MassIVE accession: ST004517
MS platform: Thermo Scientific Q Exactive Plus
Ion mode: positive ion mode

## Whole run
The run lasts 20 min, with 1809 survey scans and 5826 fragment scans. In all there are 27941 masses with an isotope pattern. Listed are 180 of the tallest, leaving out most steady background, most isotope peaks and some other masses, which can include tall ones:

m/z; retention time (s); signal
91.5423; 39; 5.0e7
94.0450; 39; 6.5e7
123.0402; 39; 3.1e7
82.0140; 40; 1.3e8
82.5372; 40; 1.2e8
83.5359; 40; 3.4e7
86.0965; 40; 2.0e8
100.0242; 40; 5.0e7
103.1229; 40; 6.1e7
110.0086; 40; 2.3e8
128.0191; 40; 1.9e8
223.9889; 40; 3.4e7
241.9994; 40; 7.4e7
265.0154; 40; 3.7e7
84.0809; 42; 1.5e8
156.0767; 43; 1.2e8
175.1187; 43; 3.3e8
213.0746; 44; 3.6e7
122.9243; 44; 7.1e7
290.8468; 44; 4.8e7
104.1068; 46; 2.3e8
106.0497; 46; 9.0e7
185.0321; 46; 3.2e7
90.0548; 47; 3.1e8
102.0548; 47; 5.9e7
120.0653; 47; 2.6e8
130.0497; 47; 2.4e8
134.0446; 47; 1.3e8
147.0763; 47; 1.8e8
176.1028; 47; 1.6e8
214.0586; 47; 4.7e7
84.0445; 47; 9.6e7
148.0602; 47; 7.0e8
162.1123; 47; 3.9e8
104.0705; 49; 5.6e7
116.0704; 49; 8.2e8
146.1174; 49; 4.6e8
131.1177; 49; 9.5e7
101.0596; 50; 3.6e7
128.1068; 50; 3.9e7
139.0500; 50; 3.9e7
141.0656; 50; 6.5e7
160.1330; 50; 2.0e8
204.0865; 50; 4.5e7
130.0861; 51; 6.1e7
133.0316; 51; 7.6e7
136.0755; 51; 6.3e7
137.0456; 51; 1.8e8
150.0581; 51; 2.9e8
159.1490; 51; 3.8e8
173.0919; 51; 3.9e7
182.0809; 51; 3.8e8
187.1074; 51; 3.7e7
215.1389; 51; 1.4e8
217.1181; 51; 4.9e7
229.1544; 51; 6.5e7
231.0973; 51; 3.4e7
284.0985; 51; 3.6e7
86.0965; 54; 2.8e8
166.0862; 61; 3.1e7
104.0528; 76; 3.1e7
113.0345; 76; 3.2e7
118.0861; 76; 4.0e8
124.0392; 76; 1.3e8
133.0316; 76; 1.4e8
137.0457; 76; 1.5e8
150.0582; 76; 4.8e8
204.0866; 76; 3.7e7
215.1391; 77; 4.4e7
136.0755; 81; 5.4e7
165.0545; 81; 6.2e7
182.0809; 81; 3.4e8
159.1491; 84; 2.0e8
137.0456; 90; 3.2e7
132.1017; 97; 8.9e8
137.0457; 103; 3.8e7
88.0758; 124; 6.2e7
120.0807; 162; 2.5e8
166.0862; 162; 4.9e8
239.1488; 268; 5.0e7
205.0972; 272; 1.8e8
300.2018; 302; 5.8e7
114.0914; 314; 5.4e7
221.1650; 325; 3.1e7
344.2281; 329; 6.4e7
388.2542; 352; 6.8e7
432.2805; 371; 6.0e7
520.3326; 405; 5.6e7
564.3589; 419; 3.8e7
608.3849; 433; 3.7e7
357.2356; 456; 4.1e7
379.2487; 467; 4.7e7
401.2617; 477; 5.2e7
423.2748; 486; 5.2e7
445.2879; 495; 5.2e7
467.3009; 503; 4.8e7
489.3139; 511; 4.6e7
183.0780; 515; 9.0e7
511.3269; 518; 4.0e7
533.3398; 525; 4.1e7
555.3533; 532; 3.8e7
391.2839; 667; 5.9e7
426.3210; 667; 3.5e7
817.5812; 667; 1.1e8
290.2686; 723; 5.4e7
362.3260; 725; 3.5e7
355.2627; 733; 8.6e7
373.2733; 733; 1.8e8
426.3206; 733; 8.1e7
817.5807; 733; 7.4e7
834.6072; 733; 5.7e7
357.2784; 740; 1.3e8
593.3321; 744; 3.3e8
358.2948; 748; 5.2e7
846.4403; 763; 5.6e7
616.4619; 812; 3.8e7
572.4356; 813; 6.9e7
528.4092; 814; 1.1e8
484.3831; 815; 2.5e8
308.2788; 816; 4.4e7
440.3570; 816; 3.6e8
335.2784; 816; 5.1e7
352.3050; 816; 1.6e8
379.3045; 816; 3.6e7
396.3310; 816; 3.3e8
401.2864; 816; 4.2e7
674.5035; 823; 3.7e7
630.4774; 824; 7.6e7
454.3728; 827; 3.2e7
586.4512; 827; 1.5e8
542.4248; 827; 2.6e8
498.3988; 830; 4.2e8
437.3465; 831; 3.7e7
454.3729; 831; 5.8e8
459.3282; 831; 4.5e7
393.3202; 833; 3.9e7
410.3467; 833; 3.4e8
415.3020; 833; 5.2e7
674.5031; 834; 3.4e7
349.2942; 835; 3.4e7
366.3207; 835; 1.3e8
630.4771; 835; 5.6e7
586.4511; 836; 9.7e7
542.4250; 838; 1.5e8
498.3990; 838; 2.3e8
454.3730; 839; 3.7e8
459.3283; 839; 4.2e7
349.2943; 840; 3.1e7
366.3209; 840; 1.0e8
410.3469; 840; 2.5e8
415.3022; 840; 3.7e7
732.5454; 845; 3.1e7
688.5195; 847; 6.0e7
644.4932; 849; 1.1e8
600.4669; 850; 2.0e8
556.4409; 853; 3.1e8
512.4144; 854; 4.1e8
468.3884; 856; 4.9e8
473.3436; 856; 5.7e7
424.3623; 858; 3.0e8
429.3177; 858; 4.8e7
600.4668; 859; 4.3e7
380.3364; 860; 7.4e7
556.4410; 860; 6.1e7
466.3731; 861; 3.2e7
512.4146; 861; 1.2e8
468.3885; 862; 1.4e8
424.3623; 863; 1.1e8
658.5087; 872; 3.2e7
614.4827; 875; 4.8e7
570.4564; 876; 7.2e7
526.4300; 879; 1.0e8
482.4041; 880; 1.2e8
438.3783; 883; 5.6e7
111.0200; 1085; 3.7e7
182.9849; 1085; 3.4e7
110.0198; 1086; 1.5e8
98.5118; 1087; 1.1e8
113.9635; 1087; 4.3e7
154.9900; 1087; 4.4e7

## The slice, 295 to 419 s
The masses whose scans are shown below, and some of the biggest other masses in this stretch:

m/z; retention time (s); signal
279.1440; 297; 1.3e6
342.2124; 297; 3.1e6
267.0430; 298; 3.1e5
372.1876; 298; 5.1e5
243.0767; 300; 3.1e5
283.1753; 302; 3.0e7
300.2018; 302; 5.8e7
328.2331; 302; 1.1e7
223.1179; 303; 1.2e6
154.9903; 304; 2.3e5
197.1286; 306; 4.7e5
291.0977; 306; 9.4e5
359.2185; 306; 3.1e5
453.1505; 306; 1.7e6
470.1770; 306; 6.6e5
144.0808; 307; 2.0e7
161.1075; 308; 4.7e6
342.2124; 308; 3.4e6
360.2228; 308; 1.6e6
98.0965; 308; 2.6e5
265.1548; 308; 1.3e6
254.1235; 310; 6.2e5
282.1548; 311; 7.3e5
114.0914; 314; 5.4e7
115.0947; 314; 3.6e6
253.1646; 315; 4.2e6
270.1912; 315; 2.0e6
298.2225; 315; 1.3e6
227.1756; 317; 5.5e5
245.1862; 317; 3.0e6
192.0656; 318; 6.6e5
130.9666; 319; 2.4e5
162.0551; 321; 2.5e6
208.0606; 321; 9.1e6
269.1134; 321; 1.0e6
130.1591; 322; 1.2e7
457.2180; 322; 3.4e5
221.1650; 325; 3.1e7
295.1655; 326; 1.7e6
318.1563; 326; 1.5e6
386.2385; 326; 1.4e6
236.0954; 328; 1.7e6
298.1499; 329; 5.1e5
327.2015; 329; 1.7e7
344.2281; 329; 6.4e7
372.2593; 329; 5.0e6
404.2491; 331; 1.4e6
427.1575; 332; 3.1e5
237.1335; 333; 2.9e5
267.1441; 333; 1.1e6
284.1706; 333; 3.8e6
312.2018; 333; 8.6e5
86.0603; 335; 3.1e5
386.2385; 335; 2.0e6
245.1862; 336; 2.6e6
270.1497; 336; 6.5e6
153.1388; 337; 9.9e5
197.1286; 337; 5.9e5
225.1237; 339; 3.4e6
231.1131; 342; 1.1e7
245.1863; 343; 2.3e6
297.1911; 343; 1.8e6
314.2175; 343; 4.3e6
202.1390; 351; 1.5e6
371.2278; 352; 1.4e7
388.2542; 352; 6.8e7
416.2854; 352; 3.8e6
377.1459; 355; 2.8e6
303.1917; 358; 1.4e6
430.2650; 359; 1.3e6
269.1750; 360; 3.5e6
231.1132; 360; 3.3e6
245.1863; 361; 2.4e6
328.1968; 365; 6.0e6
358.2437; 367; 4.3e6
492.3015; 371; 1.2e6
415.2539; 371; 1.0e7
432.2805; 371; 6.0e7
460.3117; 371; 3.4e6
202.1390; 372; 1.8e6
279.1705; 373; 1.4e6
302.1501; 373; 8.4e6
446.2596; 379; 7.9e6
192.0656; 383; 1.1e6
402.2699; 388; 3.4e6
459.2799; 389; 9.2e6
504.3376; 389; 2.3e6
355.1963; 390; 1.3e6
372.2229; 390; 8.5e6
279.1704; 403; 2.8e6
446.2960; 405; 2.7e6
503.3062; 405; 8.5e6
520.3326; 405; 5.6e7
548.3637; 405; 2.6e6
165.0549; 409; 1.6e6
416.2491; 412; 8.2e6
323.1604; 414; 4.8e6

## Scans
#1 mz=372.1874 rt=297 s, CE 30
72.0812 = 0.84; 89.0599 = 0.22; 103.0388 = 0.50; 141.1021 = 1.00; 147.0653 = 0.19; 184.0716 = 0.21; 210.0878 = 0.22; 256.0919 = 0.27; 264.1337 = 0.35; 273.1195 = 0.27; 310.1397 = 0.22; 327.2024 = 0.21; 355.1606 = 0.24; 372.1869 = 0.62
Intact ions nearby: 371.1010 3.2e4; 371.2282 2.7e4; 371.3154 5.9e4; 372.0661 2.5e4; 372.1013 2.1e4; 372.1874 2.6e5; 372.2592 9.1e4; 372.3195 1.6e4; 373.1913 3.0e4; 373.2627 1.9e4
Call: Tentative composition C15H26N5O6+. Estimated probability 0.53.
Peaks: 72.0812 = C4H10N+; 89.0599 = C4H9O2+; 103.0388 = C4H7O3+; 141.1021 = C7H13N2O+; 147.0653 = C6H11O4+; 184.0716 = C7H10N3O3+; 210.0878 = C9H12N3O3+; 256.0919 = C10H14N3O5+; 264.1337 = C13H18N3O3+; 273.1195 = C10H17N4O5+ (C5H9NO lost); 310.1397 = C14H20N3O5+ (CH6N2O lost); 355.1606 = C15H23N4O6+ (NH3 lost); 372.1869 = C15H26N5O6+ precursor

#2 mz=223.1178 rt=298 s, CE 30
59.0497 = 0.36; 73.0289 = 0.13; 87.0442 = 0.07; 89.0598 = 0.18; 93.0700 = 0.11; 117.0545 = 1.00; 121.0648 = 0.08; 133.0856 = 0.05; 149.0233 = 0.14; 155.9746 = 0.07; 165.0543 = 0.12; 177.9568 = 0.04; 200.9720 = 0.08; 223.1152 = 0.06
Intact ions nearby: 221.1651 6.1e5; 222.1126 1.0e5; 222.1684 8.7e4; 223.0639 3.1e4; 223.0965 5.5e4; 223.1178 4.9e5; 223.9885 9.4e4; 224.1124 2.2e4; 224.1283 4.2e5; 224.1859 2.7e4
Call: C9H19O6+; most likely C9H18O6 as [M+H]+. No structure assigned. Estimated probability 1.00.
Peaks: 59.0497 = C3H7O+; 73.0289 = C3H5O2+; 87.0442 = C4H7O2+; 89.0598 = C4H9O2+; 93.0700 = C7H9+; 117.0545 = C5H9O3+; 121.0648 = C8H9O+; 223.1152 = C9H19O6+ precursor
Candidates for C9H18O6 [M+H]+, with the chance of each: methyl 2-[2-[2-(2-hydroxyethoxy)ethoxy]ethoxy]acetate, COC(=O)COCCOCCOCCO, p=9%; 2-[2-(2-hydroxyethoxy)ethoxy]ethyl 2-methoxyacetate, COCC(=O)OCCOCCOCCO, p=4%; other, p=87%

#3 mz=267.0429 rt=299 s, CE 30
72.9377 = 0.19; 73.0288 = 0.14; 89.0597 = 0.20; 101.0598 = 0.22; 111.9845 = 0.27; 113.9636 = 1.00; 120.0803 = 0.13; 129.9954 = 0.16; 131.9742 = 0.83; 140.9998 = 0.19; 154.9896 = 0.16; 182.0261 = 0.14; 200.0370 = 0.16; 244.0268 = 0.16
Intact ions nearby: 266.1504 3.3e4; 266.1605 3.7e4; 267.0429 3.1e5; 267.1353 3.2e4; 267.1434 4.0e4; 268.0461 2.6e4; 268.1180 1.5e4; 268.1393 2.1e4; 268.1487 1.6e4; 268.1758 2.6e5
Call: Fragments with one fitting formula: 120.0803 C8H10N+, 101.0598 C5H9O2+, 73.0288 C3H5O2+. Formula: undetermined. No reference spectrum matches.

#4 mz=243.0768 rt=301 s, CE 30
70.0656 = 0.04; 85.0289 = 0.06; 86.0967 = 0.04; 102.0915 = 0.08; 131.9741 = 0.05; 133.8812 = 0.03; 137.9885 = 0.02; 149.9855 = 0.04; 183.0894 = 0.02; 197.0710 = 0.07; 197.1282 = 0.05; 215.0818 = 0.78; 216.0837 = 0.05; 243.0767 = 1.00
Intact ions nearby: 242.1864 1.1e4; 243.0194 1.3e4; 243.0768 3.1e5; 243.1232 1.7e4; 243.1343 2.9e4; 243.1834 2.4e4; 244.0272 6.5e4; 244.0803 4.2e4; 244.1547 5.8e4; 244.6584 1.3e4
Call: C13H11N2O3+; most likely C13H10N2O3 as [M+H]+. No structure assigned. Estimated probability 0.96.
Peaks: 85.0289 = C4H5O2+; 197.0710 = C12H9N2O+ (CH2O2 lost); 215.0818 = C12H11N2O2+ (CO lost); 243.0767 = C13H11N2O3+ precursor

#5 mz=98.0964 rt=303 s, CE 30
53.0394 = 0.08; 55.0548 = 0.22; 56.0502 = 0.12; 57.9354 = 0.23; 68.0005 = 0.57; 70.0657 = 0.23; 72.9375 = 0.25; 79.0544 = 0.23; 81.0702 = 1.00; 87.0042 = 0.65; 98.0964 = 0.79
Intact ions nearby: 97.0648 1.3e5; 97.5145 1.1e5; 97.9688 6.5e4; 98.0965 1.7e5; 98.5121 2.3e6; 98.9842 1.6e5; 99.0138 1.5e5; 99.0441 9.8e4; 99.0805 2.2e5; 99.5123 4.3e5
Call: The ion is C6H12N+. The spectrum may be mixed.

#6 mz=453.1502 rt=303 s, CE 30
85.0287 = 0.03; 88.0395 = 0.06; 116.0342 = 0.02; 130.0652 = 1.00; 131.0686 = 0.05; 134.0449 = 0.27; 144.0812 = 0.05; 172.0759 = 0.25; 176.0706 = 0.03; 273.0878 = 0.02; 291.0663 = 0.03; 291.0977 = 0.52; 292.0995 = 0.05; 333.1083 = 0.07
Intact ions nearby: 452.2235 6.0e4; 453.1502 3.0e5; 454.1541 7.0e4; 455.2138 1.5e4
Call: C20H25N2O10+; most likely C20H24N2O10 as [M+H]+. No structure assigned. Estimated probability 0.98. Class: Nucleoside and nucleotide analogues.
Peaks: 88.0395 = C3H6NO2+; 130.0652 = C9H8N+; 134.0449 = C4H8NO4+; 144.0812 = C10H10N+; 172.0759 = C11H10NO+; 291.0977 = C14H15N2O5+; 333.1083 = C16H17N2O6+
Candidates for C20H24N2O10 [M+H]+, with the chance of each: O=C(O)CC(NC(=O)Cc1cn(C2OC(CO)C(O)C(O)C2O)c2ccccc12)C(=O)O (in silico), p=16%; other, p=84%

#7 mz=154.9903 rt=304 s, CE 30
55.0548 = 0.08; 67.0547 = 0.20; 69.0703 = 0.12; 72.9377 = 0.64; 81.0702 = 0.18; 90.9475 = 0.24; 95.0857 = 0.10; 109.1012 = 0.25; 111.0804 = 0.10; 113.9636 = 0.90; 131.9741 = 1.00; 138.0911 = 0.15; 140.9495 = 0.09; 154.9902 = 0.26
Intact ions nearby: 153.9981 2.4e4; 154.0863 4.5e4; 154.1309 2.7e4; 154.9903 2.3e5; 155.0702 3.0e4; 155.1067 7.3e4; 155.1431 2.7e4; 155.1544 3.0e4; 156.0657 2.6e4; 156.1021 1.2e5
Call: Likely inorganic or metal-containing ion. Estimated probability 0.80.

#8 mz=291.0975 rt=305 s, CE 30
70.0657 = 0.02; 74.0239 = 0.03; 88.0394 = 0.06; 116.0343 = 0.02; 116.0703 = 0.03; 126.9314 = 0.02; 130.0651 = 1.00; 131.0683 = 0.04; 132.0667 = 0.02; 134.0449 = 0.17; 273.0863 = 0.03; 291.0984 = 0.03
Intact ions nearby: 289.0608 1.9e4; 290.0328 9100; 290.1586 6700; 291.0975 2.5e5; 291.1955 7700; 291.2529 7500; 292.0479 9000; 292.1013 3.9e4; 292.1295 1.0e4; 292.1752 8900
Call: Appears at about the same time as scan 6, whose fragments include this mass, so it may be a piece formed before the scan. From this scan alone: The ion is C14H15N2O5+. Estimated probability 1.00. Class: Carboxylic acids and derivatives.
Peaks: 88.0394 = C3H6NO2+; 130.0651 = C9H8N+; 134.0449 = C4H8NO4+; 291.0984 = C14H15N2O5+ precursor

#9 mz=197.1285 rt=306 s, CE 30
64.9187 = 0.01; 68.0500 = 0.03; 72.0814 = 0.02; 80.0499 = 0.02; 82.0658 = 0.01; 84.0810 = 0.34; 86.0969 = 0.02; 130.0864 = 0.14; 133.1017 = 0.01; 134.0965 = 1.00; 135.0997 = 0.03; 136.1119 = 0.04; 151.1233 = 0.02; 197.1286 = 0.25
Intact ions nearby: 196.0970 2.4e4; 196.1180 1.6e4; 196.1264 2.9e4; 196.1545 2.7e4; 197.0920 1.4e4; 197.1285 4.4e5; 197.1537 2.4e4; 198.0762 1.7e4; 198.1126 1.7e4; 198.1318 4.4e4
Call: The ion is C10H17N2O2+. Estimated probability 1.00. Class: Carboxylic acids and derivatives.
Peaks: 84.0810 = C5H10N+; 130.0864 = C6H12NO2+ (C4H5N lost); 134.0965 = C9H12N+ (CH5NO2 lost); 197.1286 = C10H17N2O2+ precursor

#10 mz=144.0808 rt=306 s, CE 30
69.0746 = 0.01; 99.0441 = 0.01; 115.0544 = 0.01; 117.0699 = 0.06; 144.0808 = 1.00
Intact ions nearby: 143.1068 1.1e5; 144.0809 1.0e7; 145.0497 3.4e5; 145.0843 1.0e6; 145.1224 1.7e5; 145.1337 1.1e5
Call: The ion is C10H10N+. Estimated probability 1.00.
Peaks: 115.0544 = C9H7+ (CH3N lost); 117.0699 = C9H9+ (HCN lost); 144.0808 = C10H10N+ precursor

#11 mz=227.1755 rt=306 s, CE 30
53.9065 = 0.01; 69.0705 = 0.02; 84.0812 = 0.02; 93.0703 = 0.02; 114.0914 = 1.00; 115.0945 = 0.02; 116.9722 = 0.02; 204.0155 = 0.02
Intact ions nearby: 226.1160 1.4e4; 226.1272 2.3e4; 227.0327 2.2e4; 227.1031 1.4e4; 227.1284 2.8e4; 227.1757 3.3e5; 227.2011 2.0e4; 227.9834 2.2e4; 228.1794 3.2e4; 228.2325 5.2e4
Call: The ion is C12H23N2O2+. Estimated probability 0.99.
Peaks: 114.0914 = C6H12NO+

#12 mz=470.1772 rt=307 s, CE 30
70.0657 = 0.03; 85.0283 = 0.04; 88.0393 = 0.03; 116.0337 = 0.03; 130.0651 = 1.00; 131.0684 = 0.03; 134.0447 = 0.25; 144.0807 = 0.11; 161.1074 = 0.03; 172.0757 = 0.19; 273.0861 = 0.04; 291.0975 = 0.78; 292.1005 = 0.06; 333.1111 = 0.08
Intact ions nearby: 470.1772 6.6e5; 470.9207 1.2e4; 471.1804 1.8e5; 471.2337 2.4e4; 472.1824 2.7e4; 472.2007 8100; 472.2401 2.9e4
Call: Elutes with scan 6, and together they fit one molecule, C20H24N2O10, as [M+H]+ there and [M+NH4]+ here. So this ion is probably C20H28N3O10+.
Peaks: 85.0283 = C4H5O2+; 130.0651 = C9H8N+; 134.0447 = C4H8NO4+; 144.0807 = C10H10N+; 172.0757 = C11H10NO+; 291.0975 = C14H15N2O5+

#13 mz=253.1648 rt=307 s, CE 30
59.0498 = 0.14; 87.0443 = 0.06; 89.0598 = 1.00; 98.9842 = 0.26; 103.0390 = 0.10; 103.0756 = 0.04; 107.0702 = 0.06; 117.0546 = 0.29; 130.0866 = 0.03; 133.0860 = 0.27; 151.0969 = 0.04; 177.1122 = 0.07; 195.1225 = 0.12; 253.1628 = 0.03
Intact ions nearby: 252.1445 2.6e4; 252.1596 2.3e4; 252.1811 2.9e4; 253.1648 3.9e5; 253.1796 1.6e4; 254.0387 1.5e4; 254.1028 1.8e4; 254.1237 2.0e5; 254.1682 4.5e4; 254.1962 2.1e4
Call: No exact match. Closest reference: Tetraethyleneglycol monobutyl ether, CCCCOCCOCCOCCOCCO ([M+H]+ 251.1853), shifted by +1.9793 (+O -CH2). (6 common, 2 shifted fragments) Formula C11H24O6, [M+H]+. Treat the relationship as a lead only.
Peaks: 59.0498 = C3H7O+; 87.0443 = C4H7O2+; 89.0598 = C4H9O2+; 103.0756 = C5H11O2+; 107.0702 = C4H11O3+; 151.0969 = C6H15O4+; 177.1122 = C8H17O4+ (C3H8O2 lost); 195.1225 = C8H19O5+ (C3H6O lost); 253.1628 = C11H25O6+ precursor

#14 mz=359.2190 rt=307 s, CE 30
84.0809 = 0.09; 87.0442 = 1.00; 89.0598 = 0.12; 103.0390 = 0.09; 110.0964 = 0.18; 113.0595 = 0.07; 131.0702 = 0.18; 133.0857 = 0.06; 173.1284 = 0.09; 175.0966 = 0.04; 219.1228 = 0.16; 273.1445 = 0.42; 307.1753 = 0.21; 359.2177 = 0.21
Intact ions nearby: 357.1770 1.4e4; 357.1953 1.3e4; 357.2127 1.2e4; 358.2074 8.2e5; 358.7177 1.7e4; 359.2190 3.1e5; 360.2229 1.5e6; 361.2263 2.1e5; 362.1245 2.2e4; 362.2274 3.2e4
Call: Fragments with one fitting formula: 173.1284 C8H17N2O2+, 131.0702 C6H11O3+, 113.0595 C6H9O2+, 110.0964 C7H12N+, 103.0390 C4H7O3+, 89.0598 C4H9O2+, 87.0442 C4H7O2+, 84.0809 C5H10N+. Formula: undetermined. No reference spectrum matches.

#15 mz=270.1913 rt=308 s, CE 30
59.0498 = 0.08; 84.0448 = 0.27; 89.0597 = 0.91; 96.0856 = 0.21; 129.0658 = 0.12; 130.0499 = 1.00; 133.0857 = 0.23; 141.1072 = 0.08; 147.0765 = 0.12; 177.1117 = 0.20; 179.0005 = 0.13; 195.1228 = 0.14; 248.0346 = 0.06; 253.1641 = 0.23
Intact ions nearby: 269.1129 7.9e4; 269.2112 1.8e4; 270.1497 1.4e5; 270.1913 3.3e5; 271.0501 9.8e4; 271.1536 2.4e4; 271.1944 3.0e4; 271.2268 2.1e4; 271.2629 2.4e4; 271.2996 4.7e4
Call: Appears at about the same time as scan 13, and the two masses fit one molecule, C11H24O6, as [M+H]+ there and [M+NH4]+ here. So this ion is probably C11H28NO6+.
Peaks: 59.0498 = C3H7O+; 89.0597 = C4H9O2+; 177.1117 = C8H17O4+; 195.1228 = C8H19O5+ (C3H9NO lost); 253.1641 = C11H25O6+ (NH3 lost)

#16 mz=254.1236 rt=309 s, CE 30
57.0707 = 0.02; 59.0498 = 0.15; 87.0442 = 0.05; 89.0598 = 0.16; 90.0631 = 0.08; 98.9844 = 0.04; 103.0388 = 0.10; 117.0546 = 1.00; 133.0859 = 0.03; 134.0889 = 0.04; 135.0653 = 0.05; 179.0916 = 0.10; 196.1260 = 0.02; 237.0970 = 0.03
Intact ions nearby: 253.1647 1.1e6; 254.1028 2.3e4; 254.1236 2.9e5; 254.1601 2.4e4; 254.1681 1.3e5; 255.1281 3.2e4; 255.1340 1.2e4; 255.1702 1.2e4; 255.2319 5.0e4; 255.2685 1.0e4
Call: C9H20NO7+; most likely C9H16O7 as [M+NH4]+. No structure assigned. Estimated probability 0.97. Class: Carboxylic acids and derivatives.
Peaks: 59.0498 = C3H7O+; 87.0442 = C4H7O2+; 89.0598 = C4H9O2+; 103.0388 = C4H7O3+; 117.0546 = C5H9O3+; 135.0653 = C5H11O4+; 179.0916 = C7H15O5+ (C2H5NO2 lost)

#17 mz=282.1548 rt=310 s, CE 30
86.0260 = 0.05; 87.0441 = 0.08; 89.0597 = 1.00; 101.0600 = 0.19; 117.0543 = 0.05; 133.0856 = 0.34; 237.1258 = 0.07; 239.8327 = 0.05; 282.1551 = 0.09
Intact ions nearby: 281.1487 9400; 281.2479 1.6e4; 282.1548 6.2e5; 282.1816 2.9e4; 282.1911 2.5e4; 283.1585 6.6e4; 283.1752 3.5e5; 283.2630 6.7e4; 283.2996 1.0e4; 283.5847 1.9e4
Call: The ion is C11H24NO7+. Estimated probability 0.93.
Peaks: 87.0441 = C4H7O2+; 89.0597 = C4H9O2+; 101.0600 = C5H9O2+; 117.0543 = C5H9O3+; 282.1551 = C11H24NO7+ precursor

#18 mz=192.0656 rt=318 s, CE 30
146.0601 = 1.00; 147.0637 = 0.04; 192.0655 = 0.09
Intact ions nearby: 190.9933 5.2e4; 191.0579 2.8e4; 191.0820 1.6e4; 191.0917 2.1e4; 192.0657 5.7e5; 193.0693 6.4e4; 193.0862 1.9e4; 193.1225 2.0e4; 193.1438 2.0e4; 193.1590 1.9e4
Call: C10H10NO3+; most likely C10H9NO3 as [M+H]+. No structure assigned. Estimated probability 0.99.
Peaks: 146.0601 = C9H8NO+ (CH2O2 lost); 192.0655 = C10H10NO3+ precursor
Candidates for C10H9NO3 [M+H]+, with the chance of each: (2-oxo-2,3-dihydro-1H-indol-3-yl)acetic acid, O=C(O)CC1C(O)=Nc2ccccc21, p=22%; 3-oxo-2,4-dihydro-1H-quinoline-2-carboxylic acid, O=C(O)C1Nc2ccccc2CC1=O, p=6%; 2-oxo-1,2,3,4-tetrahydroquinoline-4-carboxylic acid, O=C(O)C1CC(O)=Nc2ccccc21, p=3%; 5-hydroxyindole-3-acetic acid, O=C(O)Cc1c[nH]c2ccc(O)cc12, p=3%; other, p=66%

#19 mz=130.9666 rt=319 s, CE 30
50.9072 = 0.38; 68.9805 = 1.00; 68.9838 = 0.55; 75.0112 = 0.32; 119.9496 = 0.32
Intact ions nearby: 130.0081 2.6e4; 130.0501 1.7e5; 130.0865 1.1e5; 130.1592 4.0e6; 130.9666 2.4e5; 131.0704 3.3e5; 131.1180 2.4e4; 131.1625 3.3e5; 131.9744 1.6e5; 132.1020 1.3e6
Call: Likely inorganic or metal-containing ion. Estimated probability 0.65. The spectrum may be mixed.

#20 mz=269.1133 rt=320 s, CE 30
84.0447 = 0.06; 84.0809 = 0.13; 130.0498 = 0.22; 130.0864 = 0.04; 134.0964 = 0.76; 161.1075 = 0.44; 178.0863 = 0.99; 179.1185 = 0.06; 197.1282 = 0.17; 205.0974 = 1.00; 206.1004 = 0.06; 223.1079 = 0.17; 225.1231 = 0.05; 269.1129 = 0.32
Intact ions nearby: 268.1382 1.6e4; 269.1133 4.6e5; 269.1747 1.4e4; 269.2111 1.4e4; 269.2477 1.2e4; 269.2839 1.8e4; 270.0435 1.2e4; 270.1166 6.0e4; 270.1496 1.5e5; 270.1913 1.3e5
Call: C12H17N2O5+; most likely C12H16N2O5 as [M+H]+. No structure assigned. Estimated probability 0.97. Class: Carboxylic acids and derivatives.
Peaks: 84.0447 = C4H6NO+; 84.0809 = C5H10N+; 130.0498 = C5H8NO3+; 130.0864 = C6H12NO2+; 134.0964 = C9H12N+; 161.1075 = C10H13N2+; 178.0863 = C10H12NO2+ (C2H5NO3 lost); 179.1185 = C10H15N2O+ (C2H2O4 lost); 197.1282 = C10H17N2O2+ (C2O3 lost); 205.0974 = C11H13N2O2+ (CH2O2 + H2O lost); 223.1079 = C11H15N2O3+ (CH2O2 lost); 225.1231 = C11H17N2O3+ (CO2 lost); 269.1129 = C12H17N2O5+ precursor
Candidates for C12H16N2O5 [M+H]+, with the chance of each: NC(CCCCn1c(C=O)ccc1C(=O)O)C(=O)O (in silico), p=18%; other, p=82%

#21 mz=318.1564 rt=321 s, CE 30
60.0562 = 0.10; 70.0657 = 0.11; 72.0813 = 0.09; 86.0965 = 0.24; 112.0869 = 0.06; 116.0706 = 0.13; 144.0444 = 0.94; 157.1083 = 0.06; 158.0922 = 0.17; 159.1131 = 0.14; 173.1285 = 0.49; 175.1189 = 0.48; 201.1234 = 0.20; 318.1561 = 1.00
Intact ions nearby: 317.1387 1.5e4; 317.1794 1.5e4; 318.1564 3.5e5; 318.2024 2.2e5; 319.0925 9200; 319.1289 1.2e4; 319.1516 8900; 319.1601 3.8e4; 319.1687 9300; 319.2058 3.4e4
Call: Ion C15H20N5O3+; neutral C15H19N5O3, RDBE 9; structure open.
Peaks: 70.0657 = C4H8N+; 72.0813 = C4H10N+; 86.0965 = C5H12N+; 112.0869 = C5H10N3+; 116.0706 = C5H10NO2+; 144.0444 = C9H6NO+; 157.1083 = C6H13N4O+; 158.0922 = C6H12N3O2+; 159.1131 = C7H15N2O2+; 175.1189 = C6H15N4O2+; 201.1234 = C9H17N2O3+; 318.1561 = C15H20N5O3+ precursor

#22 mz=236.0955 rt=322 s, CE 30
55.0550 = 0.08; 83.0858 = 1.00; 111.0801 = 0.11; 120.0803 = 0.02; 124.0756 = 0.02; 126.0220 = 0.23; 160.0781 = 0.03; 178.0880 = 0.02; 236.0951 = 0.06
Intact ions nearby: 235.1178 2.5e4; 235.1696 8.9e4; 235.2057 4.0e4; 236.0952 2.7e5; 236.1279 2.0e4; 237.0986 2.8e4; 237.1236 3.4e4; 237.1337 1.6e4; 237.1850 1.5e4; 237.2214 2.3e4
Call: C9H18NO4S+; most likely C9H17NO4S as [M+H]+. No structure assigned. Estimated probability 0.91.
Peaks: 55.0550 = C4H7+; 83.0858 = C6H11+; 111.0801 = C7H11O+; 126.0220 = C2H8NO3S+; 236.0951 = C9H18NO4S+ precursor
Candidates for C9H17NO4S [M+H]+, with the chance of each: 2-(cyclohexanecarbonylamino)ethanesulfonic acid, O=C(NCCS(=O)(=O)O)C1CCCCC1 (in silico), p=15%; other, p=85%

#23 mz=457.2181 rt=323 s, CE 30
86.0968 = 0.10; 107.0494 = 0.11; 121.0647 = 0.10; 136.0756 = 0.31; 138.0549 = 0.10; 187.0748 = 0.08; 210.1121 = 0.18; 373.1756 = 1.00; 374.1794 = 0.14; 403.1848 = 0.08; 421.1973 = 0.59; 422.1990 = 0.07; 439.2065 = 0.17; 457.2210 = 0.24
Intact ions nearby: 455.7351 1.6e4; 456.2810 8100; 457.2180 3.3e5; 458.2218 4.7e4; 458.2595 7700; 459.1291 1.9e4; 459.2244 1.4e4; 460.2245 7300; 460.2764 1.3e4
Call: C21H33N2O9+; most likely C21H32N2O9 as [M+H]+. No structure assigned. Estimated probability 0.89. Class: Carboxylic acids and derivatives.
Peaks: 86.0968 = C5H12N+; 107.0494 = C7H7O+; 121.0647 = C8H9O+; 136.0756 = C8H10NO+; 138.0549 = C7H8NO2+; 187.0748 = C12H11O2+; 210.1121 = C11H16NO3+; 373.1756 = C20H25N2O5+; 403.1848 = C21H27N2O6+ (3 H2O lost); 421.1973 = C21H29N2O7+ (2 H2O lost); 439.2065 = C21H31N2O8+ (H2O lost); 457.2210 = C21H33N2O9+ precursor

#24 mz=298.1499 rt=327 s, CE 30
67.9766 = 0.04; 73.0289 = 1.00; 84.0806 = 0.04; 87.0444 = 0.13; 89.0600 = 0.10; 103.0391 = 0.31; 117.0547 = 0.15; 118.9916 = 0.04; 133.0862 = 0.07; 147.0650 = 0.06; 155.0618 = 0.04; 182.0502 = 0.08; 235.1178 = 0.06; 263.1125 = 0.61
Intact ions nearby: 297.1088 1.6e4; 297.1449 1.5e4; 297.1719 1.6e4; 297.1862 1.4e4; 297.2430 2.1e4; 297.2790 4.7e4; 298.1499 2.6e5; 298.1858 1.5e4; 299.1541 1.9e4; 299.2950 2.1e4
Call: C11H24NO8+; most likely C11H20O8 as [M+NH4]+. No structure assigned. Estimated probability 0.97. Class: Carboxylic acids and derivatives.
Peaks: 73.0289 = C3H5O2+; 87.0444 = C4H7O2+; 89.0600 = C4H9O2+; 103.0391 = C4H7O3+; 117.0547 = C5H9O3+; 147.0650 = C6H11O4+; 235.1178 = C10H19O6+ (CH5NO2 lost); 263.1125 = C11H19O7+ (H2O + NH3 lost)
Candidates for C11H20O8 [M+NH4]+, with the chance of each: O=COCCOCCOCCOCCOCC(=O)O (in silico), p=19%; other, p=81%

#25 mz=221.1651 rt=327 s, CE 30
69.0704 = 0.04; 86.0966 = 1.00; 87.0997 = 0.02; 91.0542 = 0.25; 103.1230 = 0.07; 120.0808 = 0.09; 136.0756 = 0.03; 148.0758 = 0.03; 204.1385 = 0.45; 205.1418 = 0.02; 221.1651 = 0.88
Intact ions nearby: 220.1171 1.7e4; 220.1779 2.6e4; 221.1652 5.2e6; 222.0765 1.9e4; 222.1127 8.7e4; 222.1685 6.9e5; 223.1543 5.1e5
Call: C13H21N2O+; most likely C13H20N2O as [M+H]+. No structure assigned. Estimated probability 0.99. Class: Benzene and substituted derivatives.
Peaks: 69.0704 = C5H9+; 86.0966 = C5H12N+; 91.0542 = C7H7+; 103.1230 = C5H15N2+; 120.0808 = C8H10N+; 204.1385 = C13H18NO+ (NH3 lost); 221.1651 = C13H21N2O+ precursor
Candidates for C13H20N2O [M+H]+, with the chance of each: N-(5-aminopentyl)-2-phenylacetamide, NCCCCCNC(=O)Cc1ccccc1 (in silico), p=23%; other, p=77%

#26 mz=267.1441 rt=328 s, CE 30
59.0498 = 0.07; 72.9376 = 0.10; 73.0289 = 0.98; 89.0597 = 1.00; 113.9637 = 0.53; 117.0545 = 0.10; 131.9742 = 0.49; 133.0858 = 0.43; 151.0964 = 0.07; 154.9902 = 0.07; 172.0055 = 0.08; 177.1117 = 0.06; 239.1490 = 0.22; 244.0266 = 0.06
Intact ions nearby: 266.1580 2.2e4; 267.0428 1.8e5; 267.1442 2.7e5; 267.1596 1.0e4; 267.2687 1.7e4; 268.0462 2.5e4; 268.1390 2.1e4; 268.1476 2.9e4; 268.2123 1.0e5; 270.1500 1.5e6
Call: C11H23O7+; most likely C11H22O7 as [M+H]+. No structure assigned. Estimated probability 0.94. Class: Carboxylic acids and derivatives.
Peaks: 59.0498 = C3H7O+; 73.0289 = C3H5O2+; 89.0597 = C4H9O2+; 117.0545 = C5H9O3+; 151.0964 = C6H15O4+; 177.1117 = C8H17O4+ (C3H6O3 lost); 239.1490 = C10H23O6+ (CO lost)
Candidates for C11H22O7 [M+H]+, with the chance of each: O=COCCOCCOCCOCCOCCO (in silico), p=22%; other, p=78%

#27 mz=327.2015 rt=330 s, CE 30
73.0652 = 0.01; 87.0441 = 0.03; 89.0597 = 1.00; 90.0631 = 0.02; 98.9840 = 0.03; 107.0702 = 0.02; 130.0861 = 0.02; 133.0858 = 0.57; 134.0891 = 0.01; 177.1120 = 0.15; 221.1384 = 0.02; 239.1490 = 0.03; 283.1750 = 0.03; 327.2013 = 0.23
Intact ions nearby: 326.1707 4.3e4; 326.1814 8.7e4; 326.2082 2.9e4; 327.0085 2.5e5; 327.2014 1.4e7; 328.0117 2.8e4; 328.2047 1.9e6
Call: The ion is C14H31O8+. Estimated probability 1.00. Class: Organooxygen compounds.
Peaks: 89.0597 = C4H9O2+; 177.1120 = C8H17O4+; 327.2013 = C14H31O8+ precursor

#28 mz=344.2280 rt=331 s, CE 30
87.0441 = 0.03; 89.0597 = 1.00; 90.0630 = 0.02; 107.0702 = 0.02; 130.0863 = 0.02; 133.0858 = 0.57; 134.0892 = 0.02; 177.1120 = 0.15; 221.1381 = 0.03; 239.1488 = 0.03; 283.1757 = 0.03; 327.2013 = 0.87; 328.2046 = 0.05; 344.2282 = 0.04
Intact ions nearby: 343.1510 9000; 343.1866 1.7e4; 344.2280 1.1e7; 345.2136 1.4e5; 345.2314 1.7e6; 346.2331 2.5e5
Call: Best structure, with high confidence: heptaethylene glycol, OCCOCCOCCOCCOCCOCCOCCO (C14H30O8, [M+NH4]+). Estimated probability 0.96. Class: Organooxygen compounds.
Peaks: 89.0597 = C4H9O2+ from *CCOCCO; 177.1120 = C8H17O4+ from *CCOCCOCCOCCO; 327.2013 = C14H31O8+ (NH3 lost); 344.2282 = C14H34NO8+ precursor
Candidates for C14H30O8 [M+NH4]+, with the chance of each: heptaethylene glycol, OCCOCCOCCOCCOCCOCCOCCO, p=96%; other, p=4%

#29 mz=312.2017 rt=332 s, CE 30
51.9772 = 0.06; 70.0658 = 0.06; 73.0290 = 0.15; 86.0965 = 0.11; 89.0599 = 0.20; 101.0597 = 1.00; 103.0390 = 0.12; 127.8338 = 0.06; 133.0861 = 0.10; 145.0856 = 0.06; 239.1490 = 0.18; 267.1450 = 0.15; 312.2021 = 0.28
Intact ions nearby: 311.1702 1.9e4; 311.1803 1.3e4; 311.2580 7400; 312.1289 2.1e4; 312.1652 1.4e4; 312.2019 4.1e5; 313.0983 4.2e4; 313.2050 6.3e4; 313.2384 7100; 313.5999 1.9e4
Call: C13H30NO7+; most likely C13H26O7 as [M+NH4]+. No structure assigned. Estimated probability 0.98.
Peaks: 73.0290 = C3H5O2+; 89.0599 = C4H9O2+; 101.0597 = C5H9O2+; 103.0390 = C4H7O3+; 145.0856 = C7H13O3+; 239.1490 = C10H23O6+ (C3H7NO lost); 312.2021 = C13H30NO7+ precursor
Candidates for C13H26O7 [M+NH4]+, with the chance of each: CCOC(=O)CCOCCOCCOCCOCCO, p=11%; CCC(=O)OCCOCCOCCOCCOCCO (in silico), p=7%; other, p=82%

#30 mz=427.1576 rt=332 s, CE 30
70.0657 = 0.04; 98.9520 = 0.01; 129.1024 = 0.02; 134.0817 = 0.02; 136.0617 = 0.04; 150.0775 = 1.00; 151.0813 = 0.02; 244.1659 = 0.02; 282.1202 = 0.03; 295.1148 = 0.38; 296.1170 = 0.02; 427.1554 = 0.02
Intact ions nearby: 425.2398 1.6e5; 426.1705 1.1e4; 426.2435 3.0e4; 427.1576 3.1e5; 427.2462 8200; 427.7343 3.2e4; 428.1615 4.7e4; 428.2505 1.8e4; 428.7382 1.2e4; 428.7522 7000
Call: Tentatively CC(O)C(NC(=O)N(C)c1ncnc2c1ncn2C1OC(CO)C(O)C1O)C(=O)O (C16H22N6O8, [M+H]+). Estimated probability 0.67. Class: Purine nucleosides.
Peaks: 150.0775 = C6H8N5+; 295.1148 = C11H15N6O4+; 427.1554 = C16H23N6O8+ precursor
Candidates for C16H22N6O8 [M+H]+, with the chance of each: CC(O)C(NC(=O)N(C)c1ncnc2c1ncn2C1OC(CO)C(O)C1O)C(=O)O, p=67%; CN(C(=O)NC1OCC(O)C1O)c1ncnc2c1ncn2C1OC(CO)C(O)C1O, p=4%; CC(O)C(NC(=O)N(C)c1ncnc2c1ncn2C1(CO)OCC(O)C1O)C(=O)O, p=3%; other, p=26%

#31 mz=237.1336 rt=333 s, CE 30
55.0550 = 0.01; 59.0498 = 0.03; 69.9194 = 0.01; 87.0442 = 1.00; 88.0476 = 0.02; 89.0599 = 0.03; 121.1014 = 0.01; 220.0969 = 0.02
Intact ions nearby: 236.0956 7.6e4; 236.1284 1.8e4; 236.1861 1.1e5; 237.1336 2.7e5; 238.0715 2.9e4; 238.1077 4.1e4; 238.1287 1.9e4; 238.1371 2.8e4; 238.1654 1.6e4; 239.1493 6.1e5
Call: C10H21O6+; most likely C10H20O6 as [M+H]+. No structure assigned. Estimated probability 1.00.
Peaks: 87.0442 = C4H7O2+

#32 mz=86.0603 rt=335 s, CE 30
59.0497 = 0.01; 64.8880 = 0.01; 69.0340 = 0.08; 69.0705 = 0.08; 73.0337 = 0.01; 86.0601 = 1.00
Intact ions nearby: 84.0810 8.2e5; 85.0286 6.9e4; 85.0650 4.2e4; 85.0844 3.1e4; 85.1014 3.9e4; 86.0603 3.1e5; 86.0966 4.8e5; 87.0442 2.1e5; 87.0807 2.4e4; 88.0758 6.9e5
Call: Tentative composition C4H8NO+. The spectrum may be mixed.

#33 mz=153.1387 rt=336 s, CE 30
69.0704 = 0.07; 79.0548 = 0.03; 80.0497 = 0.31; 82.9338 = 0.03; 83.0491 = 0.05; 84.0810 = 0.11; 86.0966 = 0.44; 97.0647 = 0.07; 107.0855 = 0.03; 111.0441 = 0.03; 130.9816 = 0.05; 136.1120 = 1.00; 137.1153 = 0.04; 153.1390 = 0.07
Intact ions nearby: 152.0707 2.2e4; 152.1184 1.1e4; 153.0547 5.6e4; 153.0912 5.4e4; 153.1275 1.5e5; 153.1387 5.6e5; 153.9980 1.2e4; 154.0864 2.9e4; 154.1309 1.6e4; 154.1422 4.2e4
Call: The ion is C9H17N2+. Estimated probability 1.00.
Peaks: 69.0704 = C5H9+ (C4H8N2 lost); 80.0497 = C5H6N+ (C4H11N lost); 84.0810 = C5H10N+ (C4H7N lost); 86.0966 = C5H12N+ (C4H5N lost); 136.1120 = C9H14N+ (NH3 lost); 153.1390 = C9H17N2+ precursor

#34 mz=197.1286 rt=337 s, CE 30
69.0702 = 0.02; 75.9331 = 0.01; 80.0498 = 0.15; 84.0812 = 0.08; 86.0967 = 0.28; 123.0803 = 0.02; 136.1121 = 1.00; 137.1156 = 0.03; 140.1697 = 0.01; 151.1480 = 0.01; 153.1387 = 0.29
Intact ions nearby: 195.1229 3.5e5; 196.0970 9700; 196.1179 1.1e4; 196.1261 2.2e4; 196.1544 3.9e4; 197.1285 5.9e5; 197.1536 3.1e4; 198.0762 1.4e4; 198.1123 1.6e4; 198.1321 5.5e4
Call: Tentative composition C10H17N2O2+. Estimated probability 0.71.
Peaks: 80.0498 = C5H6N+; 84.0812 = C5H10N+; 86.0967 = C5H12N+; 136.1121 = C9H14N+ (CH3NO2 lost); 153.1387 = C9H17N2+ (CO2 lost)

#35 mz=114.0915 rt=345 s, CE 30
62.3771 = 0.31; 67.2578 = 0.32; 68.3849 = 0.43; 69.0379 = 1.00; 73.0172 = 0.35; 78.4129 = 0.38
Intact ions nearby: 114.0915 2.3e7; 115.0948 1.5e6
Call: Tentative composition C6H12NO+. A better scan would help confirm this. Much of the strong signal is not assigned to this ion.

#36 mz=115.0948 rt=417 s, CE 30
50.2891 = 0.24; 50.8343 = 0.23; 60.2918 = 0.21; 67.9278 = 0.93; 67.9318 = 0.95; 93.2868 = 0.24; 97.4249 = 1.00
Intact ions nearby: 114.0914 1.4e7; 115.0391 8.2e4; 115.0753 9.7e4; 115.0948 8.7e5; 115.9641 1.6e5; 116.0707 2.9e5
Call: Tentative composition C6H12NO+. What was isolated is the M+1 isotope of that ion.

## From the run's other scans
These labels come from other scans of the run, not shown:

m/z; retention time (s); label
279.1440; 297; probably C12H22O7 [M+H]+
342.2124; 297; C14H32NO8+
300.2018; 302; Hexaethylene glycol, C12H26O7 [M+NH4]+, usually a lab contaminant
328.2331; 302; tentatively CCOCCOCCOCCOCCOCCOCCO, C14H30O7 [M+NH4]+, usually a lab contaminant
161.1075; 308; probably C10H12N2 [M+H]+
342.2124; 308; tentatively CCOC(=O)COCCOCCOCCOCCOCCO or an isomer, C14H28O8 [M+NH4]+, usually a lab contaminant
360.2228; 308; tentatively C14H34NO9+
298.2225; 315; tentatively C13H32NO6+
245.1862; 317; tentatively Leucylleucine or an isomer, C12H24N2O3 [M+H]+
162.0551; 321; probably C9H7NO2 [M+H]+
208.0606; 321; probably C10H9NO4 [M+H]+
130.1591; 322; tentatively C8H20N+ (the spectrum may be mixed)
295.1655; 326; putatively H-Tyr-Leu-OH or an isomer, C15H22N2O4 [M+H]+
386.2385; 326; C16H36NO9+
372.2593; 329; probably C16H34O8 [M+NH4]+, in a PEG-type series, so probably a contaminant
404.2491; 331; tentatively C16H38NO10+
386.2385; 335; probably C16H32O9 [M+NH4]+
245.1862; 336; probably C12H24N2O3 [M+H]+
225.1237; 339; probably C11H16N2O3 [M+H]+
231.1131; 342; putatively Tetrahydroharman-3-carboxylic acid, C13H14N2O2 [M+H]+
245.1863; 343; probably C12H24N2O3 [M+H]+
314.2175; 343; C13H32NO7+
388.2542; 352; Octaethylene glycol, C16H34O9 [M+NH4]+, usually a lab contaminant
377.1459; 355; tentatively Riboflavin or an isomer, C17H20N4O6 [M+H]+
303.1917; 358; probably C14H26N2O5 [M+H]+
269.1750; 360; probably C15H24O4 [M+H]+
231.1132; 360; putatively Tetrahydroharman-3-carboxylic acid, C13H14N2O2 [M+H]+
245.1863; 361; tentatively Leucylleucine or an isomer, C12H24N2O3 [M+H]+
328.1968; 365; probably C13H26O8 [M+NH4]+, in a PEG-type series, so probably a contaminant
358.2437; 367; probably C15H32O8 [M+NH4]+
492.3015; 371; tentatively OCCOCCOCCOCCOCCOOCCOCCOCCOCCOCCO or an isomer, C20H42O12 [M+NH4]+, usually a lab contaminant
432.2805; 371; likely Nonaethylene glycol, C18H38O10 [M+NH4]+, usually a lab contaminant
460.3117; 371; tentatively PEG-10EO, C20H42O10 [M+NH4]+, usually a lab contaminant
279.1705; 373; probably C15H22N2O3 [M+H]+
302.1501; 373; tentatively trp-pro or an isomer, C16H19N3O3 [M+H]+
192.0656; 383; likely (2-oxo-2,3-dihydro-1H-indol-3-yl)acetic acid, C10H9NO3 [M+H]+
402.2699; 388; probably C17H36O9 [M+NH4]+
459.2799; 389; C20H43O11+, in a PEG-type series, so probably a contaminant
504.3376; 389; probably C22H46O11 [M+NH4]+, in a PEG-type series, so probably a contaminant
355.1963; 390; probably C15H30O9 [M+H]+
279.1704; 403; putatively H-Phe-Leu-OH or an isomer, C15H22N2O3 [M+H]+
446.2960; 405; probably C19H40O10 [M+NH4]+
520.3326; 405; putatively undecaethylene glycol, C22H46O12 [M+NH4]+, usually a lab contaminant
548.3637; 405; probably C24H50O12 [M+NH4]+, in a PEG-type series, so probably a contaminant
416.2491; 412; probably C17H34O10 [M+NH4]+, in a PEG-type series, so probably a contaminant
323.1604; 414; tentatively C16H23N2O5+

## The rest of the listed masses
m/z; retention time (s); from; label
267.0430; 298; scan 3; unknown
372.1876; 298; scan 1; tentatively C15H26N5O6+
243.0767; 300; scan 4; probably C13H10N2O3 [M+H]+
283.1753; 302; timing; probably [M+H]+ of the molecule that gives 300.2018 (Hexaethylene glycol), usually a lab contaminant
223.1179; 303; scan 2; probably C9H18O6 [M+H]+
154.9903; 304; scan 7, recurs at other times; probably an inorganic or metal-containing ion (perhaps background, or a peak's tail)
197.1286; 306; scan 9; C10H17N2O2+
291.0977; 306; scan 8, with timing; C14H15N2O5+, probably an in-source fragment of the molecule that gives 453.1505 (C20H24N2O10)
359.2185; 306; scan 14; unknown
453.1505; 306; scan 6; probably C20H24N2O10 [M+H]+
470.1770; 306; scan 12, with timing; probably [M+NH4]+ of the molecule that gives 453.1505 (C20H24N2O10)
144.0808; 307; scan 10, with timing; probably [M+H-NH3]+ of the molecule that gives 161.1075 (C10H12N2)
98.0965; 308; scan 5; probably C6H12N+ (the spectrum may be mixed)
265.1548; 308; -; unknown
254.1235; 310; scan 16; probably C9H16O7 [M+NH4]+
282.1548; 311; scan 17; C11H24NO7+
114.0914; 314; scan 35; tentatively C6H12NO+ (the spectrum may be mixed)
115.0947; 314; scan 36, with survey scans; probably an isotope peak of 114.0914
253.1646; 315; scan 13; probably C11H24O6 [M+H]+
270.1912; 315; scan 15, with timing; probably [M+NH4]+ of the molecule that gives 253.1646 (C11H24O6)
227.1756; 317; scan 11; C12H23N2O2+
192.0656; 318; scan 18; probably C10H9NO3 [M+H]+
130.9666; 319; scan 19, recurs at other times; probably an inorganic or metal-containing ion (perhaps background, or a peak's tail)
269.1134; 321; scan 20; probably C12H16N2O5 [M+H]+
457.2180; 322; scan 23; probably C21H32N2O9 [M+H]+
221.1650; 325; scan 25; probably C13H20N2O [M+H]+
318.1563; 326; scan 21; C15H20N5O3+
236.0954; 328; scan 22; probably C9H17NO4S [M+H]+
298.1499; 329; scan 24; probably C11H20O8 [M+NH4]+
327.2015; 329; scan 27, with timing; probably [M+H]+ of the molecule that gives 344.2281 (heptaethylene glycol), usually a lab contaminant
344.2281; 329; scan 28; heptaethylene glycol, C14H30O8 [M+NH4]+, usually a lab contaminant
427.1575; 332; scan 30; tentatively CC(O)C(NC(=O)N(C)c1ncnc2c1ncn2C1OC(CO)C(O)C1O)C(=O)O, C16H22N6O8 [M+H]+
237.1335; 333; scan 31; probably C10H20O6 [M+H]+
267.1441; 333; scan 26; probably C11H22O7 [M+H]+
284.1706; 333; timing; probably [M+NH4]+ of the molecule that gives 267.1441 (C11H22O7)
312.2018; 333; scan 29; probably C13H26O7 [M+NH4]+
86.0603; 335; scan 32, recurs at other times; tentatively C4H8NO+ (the spectrum may be mixed) (perhaps background, or a peak's tail)
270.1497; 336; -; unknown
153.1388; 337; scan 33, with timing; C9H17N2+, probably an in-source fragment of the molecule that gives 197.1286 (tentatively C10H17N2O2+)
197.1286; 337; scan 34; tentatively C10H17N2O2+
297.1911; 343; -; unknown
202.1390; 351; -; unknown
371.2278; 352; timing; probably [M+H]+ of the molecule that gives 388.2542 (Octaethylene glycol), usually a lab contaminant
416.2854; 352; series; probably an ethoxylated polymer, in a series with steps of C2H4O
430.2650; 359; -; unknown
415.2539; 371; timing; probably [M+H]+ of the molecule that gives 432.2805 (likely Nonaethylene glycol), usually a lab contaminant
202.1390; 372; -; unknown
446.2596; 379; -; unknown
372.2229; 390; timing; probably [M+NH4]+ of the molecule that gives 355.1963 (C15H30O9)
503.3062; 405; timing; probably [M+H]+ of the molecule that gives 520.3326 (putatively undecaethylene glycol), usually a lab contaminant
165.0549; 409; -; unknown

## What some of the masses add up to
- At 302 s, 2 masses probably come from one molecule, Hexaethylene glycol (C12H26O7), usually a lab contaminant: 300.2018 [M+NH4]+ and 283.1753 [M+H]+.
- At 306 s, 3 masses probably come from one molecule, C20H24N2O10: 453.1505 [M+H]+, 470.1770 [M+NH4]+ and 291.0977 fragment.
- At 308 s, 2 masses probably come from one molecule, C10H12N2: 161.1075 [M+H]+ and 144.0808 [M+H-NH3]+.
- At 315 s, 2 masses probably come from one molecule, C11H24O6: 253.1646 [M+H]+ and 270.1912 [M+NH4]+.
- At 329 s, 2 masses probably come from one molecule, heptaethylene glycol (C14H30O8), usually a lab contaminant: 344.2281 [M+NH4]+ and 327.2015 [M+H]+.
- At 333 s, 2 masses probably come from one molecule, C11H22O7: 267.1441 [M+H]+ and 284.1706 [M+NH4]+.
- At 352 s, 2 masses probably come from one molecule, Octaethylene glycol (C16H34O9), usually a lab contaminant: 388.2542 [M+NH4]+ and 371.2278 [M+H]+.
- At 371 s, 2 masses probably come from one molecule, likely Nonaethylene glycol (C18H38O10), usually a lab contaminant: 432.2805 [M+NH4]+ and 415.2539 [M+H]+.
- At 390 s, 2 masses probably come from one molecule, C15H30O9: 355.1963 [M+H]+ and 372.2229 [M+NH4]+.
- At 405 s, 2 masses probably come from one molecule, putatively undecaethylene glycol (C22H46O12), usually a lab contaminant: 520.3326 [M+NH4]+ and 503.3062 [M+H]+.